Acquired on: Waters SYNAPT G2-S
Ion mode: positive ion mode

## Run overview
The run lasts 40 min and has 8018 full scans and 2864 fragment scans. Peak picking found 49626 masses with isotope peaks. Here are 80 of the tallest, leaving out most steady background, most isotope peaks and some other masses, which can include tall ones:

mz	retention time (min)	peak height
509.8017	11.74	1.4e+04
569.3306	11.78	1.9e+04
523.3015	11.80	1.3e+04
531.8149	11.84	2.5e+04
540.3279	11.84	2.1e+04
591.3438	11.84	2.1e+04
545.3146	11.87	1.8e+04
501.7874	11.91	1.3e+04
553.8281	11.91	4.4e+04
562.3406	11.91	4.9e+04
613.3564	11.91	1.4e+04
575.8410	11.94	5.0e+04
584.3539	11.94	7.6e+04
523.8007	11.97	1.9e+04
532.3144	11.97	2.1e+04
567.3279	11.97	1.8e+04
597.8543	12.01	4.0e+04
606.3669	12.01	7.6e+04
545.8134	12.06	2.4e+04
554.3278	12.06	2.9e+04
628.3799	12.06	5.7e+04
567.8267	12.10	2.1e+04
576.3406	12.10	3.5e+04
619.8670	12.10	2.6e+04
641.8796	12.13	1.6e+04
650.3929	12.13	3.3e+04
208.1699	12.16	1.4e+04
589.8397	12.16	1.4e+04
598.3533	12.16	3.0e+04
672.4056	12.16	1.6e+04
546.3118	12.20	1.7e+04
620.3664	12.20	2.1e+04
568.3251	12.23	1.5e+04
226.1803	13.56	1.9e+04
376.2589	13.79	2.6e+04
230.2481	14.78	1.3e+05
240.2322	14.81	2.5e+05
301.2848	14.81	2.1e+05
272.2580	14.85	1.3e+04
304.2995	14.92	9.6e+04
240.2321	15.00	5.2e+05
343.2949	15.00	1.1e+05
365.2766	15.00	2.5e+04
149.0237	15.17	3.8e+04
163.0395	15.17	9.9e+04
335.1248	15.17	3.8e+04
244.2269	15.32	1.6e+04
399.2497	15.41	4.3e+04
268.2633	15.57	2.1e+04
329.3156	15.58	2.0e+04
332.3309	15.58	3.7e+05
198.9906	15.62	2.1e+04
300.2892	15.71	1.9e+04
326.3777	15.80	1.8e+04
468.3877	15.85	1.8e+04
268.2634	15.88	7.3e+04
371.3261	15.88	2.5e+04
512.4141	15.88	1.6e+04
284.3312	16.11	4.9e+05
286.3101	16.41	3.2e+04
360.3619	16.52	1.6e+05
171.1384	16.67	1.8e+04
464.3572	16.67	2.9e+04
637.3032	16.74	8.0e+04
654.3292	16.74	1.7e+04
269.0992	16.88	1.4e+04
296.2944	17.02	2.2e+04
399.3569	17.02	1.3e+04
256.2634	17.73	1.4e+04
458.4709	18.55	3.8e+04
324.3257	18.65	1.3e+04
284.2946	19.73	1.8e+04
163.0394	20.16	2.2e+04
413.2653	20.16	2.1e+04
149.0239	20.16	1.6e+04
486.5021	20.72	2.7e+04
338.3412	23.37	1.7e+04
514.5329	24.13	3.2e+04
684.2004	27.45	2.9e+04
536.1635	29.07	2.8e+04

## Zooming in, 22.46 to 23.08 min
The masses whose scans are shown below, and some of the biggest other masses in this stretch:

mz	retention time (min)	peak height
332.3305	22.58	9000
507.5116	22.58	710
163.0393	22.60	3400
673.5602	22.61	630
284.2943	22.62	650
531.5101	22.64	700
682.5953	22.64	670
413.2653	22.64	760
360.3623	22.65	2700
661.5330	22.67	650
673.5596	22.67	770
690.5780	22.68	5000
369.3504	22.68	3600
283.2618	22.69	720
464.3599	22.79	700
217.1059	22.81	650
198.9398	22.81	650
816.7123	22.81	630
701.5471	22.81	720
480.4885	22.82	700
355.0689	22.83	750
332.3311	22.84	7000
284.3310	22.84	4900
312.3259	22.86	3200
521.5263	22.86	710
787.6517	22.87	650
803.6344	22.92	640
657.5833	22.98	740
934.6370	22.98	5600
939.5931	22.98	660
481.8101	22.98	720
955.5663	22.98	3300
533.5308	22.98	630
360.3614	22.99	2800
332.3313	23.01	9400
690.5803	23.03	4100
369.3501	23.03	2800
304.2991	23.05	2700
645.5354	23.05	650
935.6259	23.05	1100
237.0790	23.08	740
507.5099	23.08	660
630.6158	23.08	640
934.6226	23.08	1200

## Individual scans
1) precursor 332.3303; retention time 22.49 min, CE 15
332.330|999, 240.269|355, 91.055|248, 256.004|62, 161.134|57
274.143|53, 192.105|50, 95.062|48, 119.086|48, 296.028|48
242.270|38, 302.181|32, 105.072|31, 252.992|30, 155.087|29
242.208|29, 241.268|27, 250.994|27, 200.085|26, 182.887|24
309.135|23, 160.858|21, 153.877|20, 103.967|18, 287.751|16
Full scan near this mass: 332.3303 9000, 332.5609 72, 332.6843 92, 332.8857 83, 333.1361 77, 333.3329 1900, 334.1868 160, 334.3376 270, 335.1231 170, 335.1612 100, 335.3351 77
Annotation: [M]+ of C23H42N: Benzyl-dimethyl-tetradecylammonium, CCCCCCCCCCCCCC[N+](C)(C)Cc1ccccc1, or an isomer much like it. Likely class: Benzene and substituted derivatives.
Fragment ions: m/z 332.330 C23H42N+ precursor; m/z 240.269 C16H34N+ (C7H8 lost); m/z 119.086 C9H11+; m/z 91.055 C7H7+
Candidates, with the chance of each: 0.44 Benzyl-dimethyl-tetradecylammonium, CCCCCCCCCCCCCC[N+](C)(C)Cc1ccccc1 as [M]+; 0.06 N-benzylhexadecan-1-amine, CCCCCCCCCCCCCCCCNCc1ccccc1 as [M+H]+; 0.03 Piptamine(antibiotic), CCCCCCCCCCCCCCCN(C)Cc1ccccc1 as [M+H]+; 0.47 not listed

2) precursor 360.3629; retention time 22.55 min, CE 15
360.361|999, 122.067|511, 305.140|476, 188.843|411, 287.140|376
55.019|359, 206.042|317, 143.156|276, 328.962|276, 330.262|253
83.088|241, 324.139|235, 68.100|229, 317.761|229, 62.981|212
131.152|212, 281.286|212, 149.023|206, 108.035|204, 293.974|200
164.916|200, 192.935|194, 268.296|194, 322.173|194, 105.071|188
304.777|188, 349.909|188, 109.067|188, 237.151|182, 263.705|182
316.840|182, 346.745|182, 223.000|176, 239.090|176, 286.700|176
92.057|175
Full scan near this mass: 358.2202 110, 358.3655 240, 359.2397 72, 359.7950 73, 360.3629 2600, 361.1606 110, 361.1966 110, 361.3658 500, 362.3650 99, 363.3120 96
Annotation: Ion formula probably C25H46N+. This scan alone may not settle the call. Some main peaks are unassigned, so the spectrum may be mixed.

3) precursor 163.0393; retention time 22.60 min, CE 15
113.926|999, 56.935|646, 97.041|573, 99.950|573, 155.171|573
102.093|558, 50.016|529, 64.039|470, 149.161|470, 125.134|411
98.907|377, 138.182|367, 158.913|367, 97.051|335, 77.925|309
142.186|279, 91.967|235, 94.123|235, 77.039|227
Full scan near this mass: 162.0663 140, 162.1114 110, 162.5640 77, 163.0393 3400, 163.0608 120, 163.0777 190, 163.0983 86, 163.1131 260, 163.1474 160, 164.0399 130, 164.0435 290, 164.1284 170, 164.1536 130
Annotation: Ion formula probably C9H7O3+. This scan alone may not settle the call. Some main peaks are unassigned, so the spectrum may be mixed.

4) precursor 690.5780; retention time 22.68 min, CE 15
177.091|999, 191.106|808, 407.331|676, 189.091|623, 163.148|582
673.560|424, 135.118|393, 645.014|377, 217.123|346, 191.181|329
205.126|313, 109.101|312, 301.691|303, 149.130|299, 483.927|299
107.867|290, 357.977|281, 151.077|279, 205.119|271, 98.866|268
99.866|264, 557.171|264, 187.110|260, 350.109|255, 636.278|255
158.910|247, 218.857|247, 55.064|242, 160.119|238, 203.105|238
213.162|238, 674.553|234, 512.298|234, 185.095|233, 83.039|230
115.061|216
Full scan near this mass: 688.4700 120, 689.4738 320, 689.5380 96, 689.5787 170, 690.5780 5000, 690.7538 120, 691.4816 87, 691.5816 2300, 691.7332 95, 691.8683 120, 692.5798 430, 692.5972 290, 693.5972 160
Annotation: By mass alone: 163.148 C12H19+, 135.118 C10H15+.

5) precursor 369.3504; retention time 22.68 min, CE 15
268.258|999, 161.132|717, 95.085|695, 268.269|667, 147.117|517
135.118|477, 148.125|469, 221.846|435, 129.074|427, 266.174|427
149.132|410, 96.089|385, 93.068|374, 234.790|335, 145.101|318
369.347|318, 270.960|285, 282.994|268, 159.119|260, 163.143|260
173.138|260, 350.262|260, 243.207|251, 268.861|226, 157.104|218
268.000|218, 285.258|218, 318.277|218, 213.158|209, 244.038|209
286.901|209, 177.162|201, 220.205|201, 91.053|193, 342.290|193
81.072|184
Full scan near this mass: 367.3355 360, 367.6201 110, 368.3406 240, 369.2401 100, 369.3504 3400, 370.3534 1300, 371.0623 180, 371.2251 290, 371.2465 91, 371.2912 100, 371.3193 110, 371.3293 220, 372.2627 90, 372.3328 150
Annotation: Ion formula probably C27H45+. This spectrum alone may not be enough to confirm it. Some main peaks are unassigned, so the spectrum may be mixed.

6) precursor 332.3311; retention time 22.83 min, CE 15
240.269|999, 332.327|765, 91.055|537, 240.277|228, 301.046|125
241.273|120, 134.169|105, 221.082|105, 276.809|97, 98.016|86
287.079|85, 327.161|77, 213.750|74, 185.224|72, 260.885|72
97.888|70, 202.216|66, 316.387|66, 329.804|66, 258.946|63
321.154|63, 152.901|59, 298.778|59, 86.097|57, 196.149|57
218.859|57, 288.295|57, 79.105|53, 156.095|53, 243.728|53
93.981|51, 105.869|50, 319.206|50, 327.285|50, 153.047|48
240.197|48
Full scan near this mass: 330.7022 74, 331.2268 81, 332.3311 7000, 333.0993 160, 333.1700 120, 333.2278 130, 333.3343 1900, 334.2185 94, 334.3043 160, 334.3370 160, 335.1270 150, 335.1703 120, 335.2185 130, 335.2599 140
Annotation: [M]+ of C23H42N; a weak lead is Benzyl-dimethyl-tetradecylammonium, CCCCCCCCCCCCCC[N+](C)(C)Cc1ccccc1 or something close to it. Likely class: Benzene and substituted derivatives.
Fragment ions: m/z 332.327 C23H42N+ precursor; m/z 240.269 C16H34N+ (C7H8 lost); m/z 185.224 C13H29+; m/z 91.055 C7H7+; m/z 86.097 C5H12N+

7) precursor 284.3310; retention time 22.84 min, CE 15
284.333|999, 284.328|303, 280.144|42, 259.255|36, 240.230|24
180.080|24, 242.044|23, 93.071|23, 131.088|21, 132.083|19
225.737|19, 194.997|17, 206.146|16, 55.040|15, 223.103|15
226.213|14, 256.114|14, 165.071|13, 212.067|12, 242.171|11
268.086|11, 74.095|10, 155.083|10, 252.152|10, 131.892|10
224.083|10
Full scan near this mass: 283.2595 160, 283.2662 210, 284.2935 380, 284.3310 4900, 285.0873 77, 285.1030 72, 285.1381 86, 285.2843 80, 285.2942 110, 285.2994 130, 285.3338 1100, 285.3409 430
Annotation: By mass alone: 74.095 C4H12N+.

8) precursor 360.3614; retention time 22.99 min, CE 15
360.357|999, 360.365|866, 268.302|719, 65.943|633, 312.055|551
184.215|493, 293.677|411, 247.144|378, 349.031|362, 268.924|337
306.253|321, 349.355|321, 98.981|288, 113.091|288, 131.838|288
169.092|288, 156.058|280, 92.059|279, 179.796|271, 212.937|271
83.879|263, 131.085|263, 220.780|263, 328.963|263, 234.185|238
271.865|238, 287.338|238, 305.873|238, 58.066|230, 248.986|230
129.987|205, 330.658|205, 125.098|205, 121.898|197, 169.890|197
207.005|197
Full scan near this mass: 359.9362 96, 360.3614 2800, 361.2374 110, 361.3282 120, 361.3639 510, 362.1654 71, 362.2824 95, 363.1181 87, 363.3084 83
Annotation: [M]+ of C25H46N; a weak lead is Cetalkonium, CCCCCCCCCCCCCCCC[N+](C)(C)Cc1ccccc1 or something close to it. Some main peaks are unassigned, so the spectrum may be mixed.

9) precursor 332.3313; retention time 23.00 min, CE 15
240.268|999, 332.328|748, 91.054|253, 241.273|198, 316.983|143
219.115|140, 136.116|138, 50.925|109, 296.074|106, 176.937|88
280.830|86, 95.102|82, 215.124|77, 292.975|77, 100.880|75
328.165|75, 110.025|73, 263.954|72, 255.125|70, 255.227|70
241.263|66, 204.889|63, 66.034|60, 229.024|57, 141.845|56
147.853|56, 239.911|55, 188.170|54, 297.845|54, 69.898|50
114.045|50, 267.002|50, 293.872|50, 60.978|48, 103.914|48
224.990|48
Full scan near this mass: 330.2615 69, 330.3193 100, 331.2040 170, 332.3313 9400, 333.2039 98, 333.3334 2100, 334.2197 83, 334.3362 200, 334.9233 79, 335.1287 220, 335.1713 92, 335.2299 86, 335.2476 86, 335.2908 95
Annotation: [M]+ of C23H42N; a weak lead is Benzyl-dimethyl-tetradecylammonium, CCCCCCCCCCCCCC[N+](C)(C)Cc1ccccc1 or something close to it.
Fragment ions: m/z 332.328 C23H42N+ precursor; m/z 240.268 C16H34N+ (C7H8 lost); m/z 91.054 C7H7+; m/z 66.034 C4H4N+

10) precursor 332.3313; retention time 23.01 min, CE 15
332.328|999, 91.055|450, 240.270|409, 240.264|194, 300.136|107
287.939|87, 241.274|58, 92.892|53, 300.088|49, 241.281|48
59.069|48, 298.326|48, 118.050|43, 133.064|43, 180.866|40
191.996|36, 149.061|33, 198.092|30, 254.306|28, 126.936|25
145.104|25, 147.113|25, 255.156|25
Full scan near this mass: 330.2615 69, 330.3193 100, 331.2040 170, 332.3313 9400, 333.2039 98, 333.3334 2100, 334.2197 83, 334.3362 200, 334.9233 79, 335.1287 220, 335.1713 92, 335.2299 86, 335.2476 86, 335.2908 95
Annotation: [M]+ of C23H42N; a weak lead is Benzyl-dimethyl-tetradecylammonium, CCCCCCCCCCCCCC[N+](C)(C)Cc1ccccc1 or something close to it.
Fragment ions: m/z 332.328 C23H42N+ precursor; m/z 240.270 C16H34N+ (C7H8 lost); m/z 91.055 C7H7+
Candidates, with the chance of each: 0.44 Benzyl-dimethyl-tetradecylammonium, CCCCCCCCCCCCCC[N+](C)(C)Cc1ccccc1 as [M]+; 0.07 Piptamine(antibiotic), CCCCCCCCCCCCCCCN(C)Cc1ccccc1 as [M+H]+; 0.05 N-benzylhexadecan-1-amine, CCCCCCCCCCCCCCCCNCc1ccccc1 as [M+H]+; 0.44 not listed

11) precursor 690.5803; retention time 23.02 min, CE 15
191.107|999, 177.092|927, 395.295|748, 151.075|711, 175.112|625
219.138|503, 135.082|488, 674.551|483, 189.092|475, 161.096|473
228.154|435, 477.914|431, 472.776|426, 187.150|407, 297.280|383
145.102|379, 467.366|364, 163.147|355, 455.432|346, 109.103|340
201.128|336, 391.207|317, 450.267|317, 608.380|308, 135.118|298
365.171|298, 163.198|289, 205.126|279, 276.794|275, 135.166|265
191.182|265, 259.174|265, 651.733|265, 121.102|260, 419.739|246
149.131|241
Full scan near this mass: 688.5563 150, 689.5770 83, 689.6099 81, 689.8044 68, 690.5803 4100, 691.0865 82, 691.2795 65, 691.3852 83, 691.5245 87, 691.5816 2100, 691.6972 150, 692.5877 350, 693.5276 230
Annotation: By mass alone: 135.118 C10H15+, 121.102 C9H13+, 109.103 C8H13+.

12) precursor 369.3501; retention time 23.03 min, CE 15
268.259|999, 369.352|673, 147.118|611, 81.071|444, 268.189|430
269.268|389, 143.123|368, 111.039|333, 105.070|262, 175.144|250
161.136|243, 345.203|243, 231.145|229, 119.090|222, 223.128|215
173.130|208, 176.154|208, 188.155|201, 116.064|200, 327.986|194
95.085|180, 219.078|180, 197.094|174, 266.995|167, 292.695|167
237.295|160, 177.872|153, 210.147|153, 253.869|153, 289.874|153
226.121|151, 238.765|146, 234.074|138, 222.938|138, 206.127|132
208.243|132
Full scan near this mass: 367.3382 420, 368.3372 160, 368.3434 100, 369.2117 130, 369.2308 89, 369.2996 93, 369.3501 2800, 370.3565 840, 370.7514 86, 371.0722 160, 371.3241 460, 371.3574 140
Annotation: Ion formula probably C27H45+. This spectrum alone may not be enough to confirm it. Some main peaks are unassigned, so the spectrum may be mixed.

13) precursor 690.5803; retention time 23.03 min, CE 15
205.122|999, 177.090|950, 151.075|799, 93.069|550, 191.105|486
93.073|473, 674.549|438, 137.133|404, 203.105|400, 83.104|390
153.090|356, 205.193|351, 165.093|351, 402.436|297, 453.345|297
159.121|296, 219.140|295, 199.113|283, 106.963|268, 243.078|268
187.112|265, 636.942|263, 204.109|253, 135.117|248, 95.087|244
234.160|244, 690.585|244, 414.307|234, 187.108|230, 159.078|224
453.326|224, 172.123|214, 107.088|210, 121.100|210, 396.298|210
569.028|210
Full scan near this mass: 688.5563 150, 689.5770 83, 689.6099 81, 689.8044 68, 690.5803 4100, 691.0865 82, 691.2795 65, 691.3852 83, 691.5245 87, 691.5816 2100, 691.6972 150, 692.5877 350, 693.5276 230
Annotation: By mass alone: 137.133 C10H17+, 135.117 C10H15+, 95.087 C7H11+.

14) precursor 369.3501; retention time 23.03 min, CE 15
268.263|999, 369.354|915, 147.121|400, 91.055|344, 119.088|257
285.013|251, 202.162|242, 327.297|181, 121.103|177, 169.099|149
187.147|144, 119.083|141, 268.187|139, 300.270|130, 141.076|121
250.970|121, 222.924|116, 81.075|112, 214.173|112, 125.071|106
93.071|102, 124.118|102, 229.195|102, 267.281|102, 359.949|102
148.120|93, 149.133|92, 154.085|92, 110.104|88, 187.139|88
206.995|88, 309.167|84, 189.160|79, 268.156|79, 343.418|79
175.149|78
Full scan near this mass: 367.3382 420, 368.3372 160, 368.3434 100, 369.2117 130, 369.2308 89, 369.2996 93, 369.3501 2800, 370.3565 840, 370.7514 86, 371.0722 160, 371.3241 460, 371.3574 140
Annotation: Ion formula probably C27H45+. This spectrum alone may not be enough to confirm it. Some main peaks are unassigned, so the spectrum may be mixed.

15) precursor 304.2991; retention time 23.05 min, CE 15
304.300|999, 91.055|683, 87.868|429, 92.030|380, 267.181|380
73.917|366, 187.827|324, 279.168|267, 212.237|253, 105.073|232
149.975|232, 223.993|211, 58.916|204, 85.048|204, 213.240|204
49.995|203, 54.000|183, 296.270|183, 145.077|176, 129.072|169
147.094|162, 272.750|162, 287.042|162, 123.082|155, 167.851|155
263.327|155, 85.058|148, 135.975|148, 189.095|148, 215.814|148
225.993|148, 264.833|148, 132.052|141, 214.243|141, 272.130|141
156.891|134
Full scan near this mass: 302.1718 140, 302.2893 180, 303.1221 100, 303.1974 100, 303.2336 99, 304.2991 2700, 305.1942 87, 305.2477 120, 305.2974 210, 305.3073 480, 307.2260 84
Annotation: The ion is C21H38N+. This scan alone may not settle the call. Some main peaks are unassigned, so the spectrum may be mixed.

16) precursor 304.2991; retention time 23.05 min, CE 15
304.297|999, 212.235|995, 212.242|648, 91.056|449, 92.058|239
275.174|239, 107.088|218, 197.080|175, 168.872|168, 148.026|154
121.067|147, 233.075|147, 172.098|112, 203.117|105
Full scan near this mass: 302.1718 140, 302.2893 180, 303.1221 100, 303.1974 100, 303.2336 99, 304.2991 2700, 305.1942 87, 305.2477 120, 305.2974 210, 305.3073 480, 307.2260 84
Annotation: [M]+ of C21H38N; a weak lead is Benzododecinium, CCCCCCCCCCCC[N+](C)(C)Cc1ccccc1 or something close to it.

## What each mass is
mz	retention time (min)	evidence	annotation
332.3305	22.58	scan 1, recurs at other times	Benzyl-dimethyl-tetradecylammonium or an isomer, C23H42N [M]+, usually a lab contaminant (perhaps background, or a peak's tail)
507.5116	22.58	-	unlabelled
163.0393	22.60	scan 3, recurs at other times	tentatively C9H7O3+ (the spectrum may be mixed) (perhaps background, or a peak's tail)
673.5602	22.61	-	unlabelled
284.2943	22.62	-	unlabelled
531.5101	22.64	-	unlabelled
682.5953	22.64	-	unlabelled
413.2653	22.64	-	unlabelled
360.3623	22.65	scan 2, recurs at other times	tentatively C25H46N+ (the spectrum may be mixed) (perhaps background, or a peak's tail)
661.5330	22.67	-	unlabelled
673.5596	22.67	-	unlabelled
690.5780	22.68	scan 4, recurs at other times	unlabelled (perhaps background, or a peak's tail)
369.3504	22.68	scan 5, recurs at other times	tentatively C27H45+ (the spectrum may be mixed) (perhaps background, or a peak's tail)
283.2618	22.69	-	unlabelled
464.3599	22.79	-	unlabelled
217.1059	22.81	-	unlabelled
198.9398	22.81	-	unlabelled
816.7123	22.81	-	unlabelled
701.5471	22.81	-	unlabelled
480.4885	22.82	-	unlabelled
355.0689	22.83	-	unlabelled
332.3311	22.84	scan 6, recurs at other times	tentatively Benzyl-dimethyl-tetradecylammonium or an isomer, C23H42N [M]+, usually a lab contaminant (perhaps background, or a peak's tail)
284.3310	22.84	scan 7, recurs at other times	unlabelled (perhaps background, or a peak's tail)
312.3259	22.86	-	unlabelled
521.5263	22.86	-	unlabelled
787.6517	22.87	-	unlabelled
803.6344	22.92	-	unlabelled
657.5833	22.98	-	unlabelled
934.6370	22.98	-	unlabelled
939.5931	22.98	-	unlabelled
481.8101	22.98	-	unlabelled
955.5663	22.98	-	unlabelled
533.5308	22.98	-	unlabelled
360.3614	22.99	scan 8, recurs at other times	tentatively Cetalkonium or an isomer, C25H46N [M]+ (the spectrum may be mixed), usually a lab contaminant (perhaps background, or a peak's tail)
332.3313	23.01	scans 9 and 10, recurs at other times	tentatively Benzyl-dimethyl-tetradecylammonium or an isomer, C23H42N [M]+, usually a lab contaminant (perhaps background, or a peak's tail)
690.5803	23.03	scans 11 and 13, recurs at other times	unlabelled (perhaps background, or a peak's tail)
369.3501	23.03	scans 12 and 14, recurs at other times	tentatively C27H45+ (the spectrum may be mixed) (perhaps background, or a peak's tail)
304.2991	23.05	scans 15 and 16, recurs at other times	tentatively Benzododecinium or an isomer, C21H38N [M]+, usually a lab contaminant (perhaps background, or a peak's tail)
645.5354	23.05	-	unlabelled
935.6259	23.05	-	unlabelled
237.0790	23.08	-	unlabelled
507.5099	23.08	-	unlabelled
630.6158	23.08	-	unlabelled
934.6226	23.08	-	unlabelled